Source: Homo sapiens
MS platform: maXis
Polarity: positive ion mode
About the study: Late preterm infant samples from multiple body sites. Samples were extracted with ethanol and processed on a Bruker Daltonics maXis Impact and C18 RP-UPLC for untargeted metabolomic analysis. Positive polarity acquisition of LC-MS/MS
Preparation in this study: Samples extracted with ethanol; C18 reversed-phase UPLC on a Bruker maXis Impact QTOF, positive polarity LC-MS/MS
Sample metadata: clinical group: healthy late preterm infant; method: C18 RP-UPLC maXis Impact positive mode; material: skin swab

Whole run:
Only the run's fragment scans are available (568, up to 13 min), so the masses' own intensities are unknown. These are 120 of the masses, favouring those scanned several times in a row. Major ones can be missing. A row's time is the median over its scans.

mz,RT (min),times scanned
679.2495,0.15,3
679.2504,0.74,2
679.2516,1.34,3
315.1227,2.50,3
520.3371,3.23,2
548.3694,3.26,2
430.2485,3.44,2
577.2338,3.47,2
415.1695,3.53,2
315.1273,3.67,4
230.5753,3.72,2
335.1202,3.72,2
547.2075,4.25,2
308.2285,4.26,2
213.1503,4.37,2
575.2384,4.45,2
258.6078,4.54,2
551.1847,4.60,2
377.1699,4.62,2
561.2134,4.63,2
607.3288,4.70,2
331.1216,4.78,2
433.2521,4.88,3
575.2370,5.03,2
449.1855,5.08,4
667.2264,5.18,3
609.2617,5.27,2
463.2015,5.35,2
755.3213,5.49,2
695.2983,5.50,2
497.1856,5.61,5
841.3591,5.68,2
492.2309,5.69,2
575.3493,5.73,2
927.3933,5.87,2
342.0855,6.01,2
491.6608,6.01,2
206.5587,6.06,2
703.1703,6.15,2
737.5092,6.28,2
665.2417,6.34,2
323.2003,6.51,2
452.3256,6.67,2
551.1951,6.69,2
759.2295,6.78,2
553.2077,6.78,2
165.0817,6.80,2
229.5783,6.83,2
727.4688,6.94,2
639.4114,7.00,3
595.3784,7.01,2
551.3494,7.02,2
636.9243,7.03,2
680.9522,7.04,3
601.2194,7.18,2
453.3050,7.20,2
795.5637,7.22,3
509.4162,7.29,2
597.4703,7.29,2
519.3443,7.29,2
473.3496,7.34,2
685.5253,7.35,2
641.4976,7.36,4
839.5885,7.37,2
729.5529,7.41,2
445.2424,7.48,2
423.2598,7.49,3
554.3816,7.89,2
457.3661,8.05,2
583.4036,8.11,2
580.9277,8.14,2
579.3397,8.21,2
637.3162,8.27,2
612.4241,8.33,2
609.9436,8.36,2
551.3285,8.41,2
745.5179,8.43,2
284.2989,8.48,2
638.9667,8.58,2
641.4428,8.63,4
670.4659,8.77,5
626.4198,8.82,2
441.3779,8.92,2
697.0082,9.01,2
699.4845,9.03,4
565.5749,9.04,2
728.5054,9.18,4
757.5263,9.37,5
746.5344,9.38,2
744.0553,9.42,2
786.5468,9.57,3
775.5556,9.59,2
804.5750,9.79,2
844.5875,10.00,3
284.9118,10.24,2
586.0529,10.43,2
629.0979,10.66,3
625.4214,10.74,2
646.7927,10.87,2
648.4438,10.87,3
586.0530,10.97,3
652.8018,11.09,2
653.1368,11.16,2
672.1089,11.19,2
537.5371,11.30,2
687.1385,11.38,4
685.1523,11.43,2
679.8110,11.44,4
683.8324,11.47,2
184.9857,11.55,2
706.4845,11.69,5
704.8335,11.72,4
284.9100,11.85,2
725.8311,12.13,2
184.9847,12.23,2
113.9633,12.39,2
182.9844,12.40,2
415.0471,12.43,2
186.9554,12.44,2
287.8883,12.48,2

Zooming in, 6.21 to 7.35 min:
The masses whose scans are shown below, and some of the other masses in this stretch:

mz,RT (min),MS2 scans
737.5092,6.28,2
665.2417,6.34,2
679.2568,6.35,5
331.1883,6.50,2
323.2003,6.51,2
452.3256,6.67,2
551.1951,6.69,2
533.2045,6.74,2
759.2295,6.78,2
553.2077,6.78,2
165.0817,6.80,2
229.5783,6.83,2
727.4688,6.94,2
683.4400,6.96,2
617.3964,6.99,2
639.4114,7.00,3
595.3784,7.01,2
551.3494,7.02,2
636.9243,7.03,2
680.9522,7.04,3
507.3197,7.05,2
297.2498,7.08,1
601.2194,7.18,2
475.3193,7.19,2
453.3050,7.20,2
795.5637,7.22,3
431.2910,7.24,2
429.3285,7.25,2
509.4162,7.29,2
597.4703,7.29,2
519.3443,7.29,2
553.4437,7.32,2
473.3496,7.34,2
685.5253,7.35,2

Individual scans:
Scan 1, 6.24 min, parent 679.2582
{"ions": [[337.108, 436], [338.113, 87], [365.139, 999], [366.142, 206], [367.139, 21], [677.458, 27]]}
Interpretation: Ion formula probably C38H40NaO10+. Another ion of the same compound would help confirm this.

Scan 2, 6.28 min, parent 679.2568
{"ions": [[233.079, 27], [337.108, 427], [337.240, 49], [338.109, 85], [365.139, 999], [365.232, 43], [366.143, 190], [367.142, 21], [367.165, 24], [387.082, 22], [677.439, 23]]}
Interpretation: C38H40NaO10+; most likely C19H20O5 as [2M+Na]+. No structure assigned. Another ion of the same compound would help confirm this.

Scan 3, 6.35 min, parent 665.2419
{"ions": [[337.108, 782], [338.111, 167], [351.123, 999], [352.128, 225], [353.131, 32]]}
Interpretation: Formula candidates: C30H42NaO15+ 0.12; C27H41N2O17+ 0.08.

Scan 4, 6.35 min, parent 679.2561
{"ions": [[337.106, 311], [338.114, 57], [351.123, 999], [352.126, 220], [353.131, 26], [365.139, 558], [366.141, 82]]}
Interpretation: Ion formula probably C38H40NaO10+.

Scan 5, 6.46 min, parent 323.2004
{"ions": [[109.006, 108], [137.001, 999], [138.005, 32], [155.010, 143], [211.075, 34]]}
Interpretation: Likely butyl 3-dibutoxyphosphorylpropanoate, CCCCOC(=O)CCP(=O)(OCCCC)OCCCC (C15H31O5P, [M+H]+). Class: Organic phosphonic acids and derivatives.
Possible structures for C15H31O5P [M+H]+ (probability): butyl 3-dibutoxyphosphorylpropanoate, CCCCOC(=O)CCP(=O)(OCCCC)OCCCC (0.72); not listed (0.28)
Fragment ions: 109.006 C2H6O3P+; 137.001 C3H6O4P+ (loss of C12H26O); 155.010 C3H8O5P+ (loss of C12H24)

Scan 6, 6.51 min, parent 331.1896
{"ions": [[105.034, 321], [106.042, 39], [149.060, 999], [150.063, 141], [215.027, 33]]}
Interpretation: [M+Na]+ of C18H28O4; best candidate, uncertain: 2-(2-heptoxyethoxy)ethyl benzoate, CCCCCCCOCCOCCOC(=O)c1ccccc1.
Possible structures for C18H28O4 [M+Na]+ (probability): 2-(2-heptoxyethoxy)ethyl benzoate, CCCCCCCOCCOCCOC(=O)c1ccccc1 (0.58); not listed (0.42)
Fragment ions: 105.034 C7H5O+; 149.060 C9H9O2+ (loss of C9H19NaO2)

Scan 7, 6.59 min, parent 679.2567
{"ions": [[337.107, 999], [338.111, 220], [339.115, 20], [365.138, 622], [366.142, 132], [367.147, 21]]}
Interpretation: Ion formula probably C38H40NaO10+. Another ion of the same compound would help confirm this.

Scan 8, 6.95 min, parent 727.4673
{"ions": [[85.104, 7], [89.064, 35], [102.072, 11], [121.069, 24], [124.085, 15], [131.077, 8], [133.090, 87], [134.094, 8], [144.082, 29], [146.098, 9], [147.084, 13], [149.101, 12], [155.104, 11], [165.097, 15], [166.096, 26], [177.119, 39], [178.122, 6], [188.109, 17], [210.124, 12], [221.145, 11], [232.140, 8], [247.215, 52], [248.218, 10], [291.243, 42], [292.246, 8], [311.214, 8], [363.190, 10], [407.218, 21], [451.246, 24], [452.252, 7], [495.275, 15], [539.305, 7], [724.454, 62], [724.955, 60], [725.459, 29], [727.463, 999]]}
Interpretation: Ion formula probably C37H68NaO12+. Another ion of the same compound would help confirm this.

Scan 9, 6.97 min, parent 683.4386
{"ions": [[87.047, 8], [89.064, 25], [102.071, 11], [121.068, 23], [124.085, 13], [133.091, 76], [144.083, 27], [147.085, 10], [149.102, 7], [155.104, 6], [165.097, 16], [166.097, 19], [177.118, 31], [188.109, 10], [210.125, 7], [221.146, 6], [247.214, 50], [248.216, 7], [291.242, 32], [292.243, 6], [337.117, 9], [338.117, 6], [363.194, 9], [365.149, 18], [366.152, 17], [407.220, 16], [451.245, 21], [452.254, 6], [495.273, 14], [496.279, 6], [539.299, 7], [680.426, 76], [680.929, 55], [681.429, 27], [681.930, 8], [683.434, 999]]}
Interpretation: Ion formula probably C35H64NaO11+. A better scan would help confirm this.

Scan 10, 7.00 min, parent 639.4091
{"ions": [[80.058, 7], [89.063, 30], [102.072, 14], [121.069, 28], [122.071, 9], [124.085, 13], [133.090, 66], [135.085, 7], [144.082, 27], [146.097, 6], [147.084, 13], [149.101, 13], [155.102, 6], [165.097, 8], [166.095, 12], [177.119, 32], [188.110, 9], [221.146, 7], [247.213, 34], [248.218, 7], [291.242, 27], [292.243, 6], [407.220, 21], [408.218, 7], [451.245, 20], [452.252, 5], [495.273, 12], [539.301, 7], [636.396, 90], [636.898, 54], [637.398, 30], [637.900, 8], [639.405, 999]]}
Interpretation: Ion formula probably C33H60NaO10+. A better scan would help confirm this.

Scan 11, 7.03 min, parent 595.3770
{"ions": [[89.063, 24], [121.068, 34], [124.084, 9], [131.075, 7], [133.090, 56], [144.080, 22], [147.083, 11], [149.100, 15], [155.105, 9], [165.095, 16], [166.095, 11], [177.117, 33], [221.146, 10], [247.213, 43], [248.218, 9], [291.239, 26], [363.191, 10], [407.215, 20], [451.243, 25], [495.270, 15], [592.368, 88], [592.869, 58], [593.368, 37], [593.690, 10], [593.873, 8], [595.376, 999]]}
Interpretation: Ion formula probably C31H56NaO9+. A better scan would help confirm this.

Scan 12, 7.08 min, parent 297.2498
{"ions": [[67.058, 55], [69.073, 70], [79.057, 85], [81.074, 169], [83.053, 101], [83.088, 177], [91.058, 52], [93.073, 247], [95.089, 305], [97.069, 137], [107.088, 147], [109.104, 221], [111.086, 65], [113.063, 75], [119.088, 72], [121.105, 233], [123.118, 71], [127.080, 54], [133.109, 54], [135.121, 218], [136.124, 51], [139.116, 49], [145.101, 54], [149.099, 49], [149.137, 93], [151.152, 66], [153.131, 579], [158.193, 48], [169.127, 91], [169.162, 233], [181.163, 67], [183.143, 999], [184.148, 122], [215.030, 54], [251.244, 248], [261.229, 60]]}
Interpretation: Losses from the precursor: CH2O2 to 251.244.

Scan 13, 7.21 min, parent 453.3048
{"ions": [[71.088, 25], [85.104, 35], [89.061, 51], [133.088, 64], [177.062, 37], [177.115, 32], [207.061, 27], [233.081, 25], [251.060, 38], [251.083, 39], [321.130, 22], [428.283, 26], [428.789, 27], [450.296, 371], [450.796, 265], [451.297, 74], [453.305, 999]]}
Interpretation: Ion formula probably C22H45O9+. This spectrum alone may not be enough to confirm it.

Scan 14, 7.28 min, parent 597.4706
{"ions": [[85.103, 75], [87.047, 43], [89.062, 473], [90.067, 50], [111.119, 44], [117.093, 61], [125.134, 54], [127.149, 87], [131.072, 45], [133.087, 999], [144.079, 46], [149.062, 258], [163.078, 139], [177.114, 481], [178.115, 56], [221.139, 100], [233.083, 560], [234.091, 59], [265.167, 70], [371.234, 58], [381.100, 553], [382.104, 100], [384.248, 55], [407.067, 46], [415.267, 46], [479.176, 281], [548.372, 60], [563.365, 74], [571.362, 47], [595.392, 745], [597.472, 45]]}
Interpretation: Low-mass fragments fit 127.149 C9H19+, 125.134 C9H17+, 117.093 C6H13O2+.

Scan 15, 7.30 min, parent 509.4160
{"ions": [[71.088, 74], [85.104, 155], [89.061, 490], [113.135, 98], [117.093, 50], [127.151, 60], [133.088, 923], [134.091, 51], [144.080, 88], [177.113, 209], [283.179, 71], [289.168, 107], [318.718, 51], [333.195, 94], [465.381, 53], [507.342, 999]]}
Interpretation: Low-mass fragments fit 117.093 C6H13O2+, 113.135 C8H17+, 89.061 C4H9O2+, 71.088 C5H11+. Commonly read as 89.061 (polyethylene glycol unit), though other structures fit.

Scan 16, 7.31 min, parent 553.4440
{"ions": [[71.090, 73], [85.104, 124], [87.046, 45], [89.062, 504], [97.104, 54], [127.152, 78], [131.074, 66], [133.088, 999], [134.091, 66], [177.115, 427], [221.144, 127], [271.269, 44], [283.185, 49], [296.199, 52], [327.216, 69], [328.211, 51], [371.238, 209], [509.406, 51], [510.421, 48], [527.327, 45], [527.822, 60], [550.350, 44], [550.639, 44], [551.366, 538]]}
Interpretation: Ion formula probably C28H61N2O8+. Another ion of the same compound would help confirm this.
Fragment ions: 87.046 C4H7O2+; 283.185 C11H27N2O6+; 327.216 C13H31N2O7+; 371.238 C15H35N2O8+ (loss of C13H26); 509.406 C27H57O8+ (loss of CH4N2)

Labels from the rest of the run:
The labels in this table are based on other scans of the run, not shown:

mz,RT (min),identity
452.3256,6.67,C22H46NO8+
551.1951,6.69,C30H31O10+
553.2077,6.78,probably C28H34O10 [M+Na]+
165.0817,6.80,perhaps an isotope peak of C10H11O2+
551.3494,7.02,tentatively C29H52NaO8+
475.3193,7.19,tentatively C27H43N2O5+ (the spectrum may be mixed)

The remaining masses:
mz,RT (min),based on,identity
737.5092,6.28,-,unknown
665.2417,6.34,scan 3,unknown
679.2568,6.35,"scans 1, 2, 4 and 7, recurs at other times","probably C19H20O5 [2M+Na]+ (perhaps background, or a peak's tail)"
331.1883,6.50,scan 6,"tentatively 2-(2-heptoxyethoxy)ethyl benzoate, C18H28O4 [M+Na]+, usually a lab contaminant"
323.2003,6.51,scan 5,"likely butyl 3-dibutoxyphosphorylpropanoate, C15H31O5P [M+H]+, usually a lab contaminant"
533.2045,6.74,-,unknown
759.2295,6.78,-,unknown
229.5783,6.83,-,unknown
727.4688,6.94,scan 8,"tentatively C37H68NaO12+, in a PEG-type series, so probably a contaminant"
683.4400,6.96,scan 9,"tentatively C35H64NaO11+, in a PEG-type series, so probably a contaminant"
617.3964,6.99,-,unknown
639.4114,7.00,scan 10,tentatively C33H60NaO10+
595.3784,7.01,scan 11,tentatively C31H56NaO9+
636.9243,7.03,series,"probably an ethoxylated polymer, in a series with steps of C2H4O"
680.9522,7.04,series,"probably an ethoxylated polymer, in a series with steps of C2H4O"
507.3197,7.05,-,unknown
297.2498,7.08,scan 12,unknown
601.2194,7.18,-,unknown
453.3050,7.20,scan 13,"tentatively C22H45O9+, in a PEG-type series, so probably a contaminant"
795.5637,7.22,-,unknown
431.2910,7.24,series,"probably an ethoxylated polymer, in a series with steps of C2H4O"
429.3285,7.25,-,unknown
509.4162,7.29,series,"probably an ethoxylated polymer, in a series with steps of C2H4O"
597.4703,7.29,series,"probably an ethoxylated polymer, in a series with steps of C2H4O"
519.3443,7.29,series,"probably an ethoxylated polymer, in a series with steps of C2H4O"
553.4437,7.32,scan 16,tentatively C28H61N2O8+
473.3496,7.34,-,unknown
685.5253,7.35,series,"probably an ethoxylated polymer, in a series with steps of C2H4O"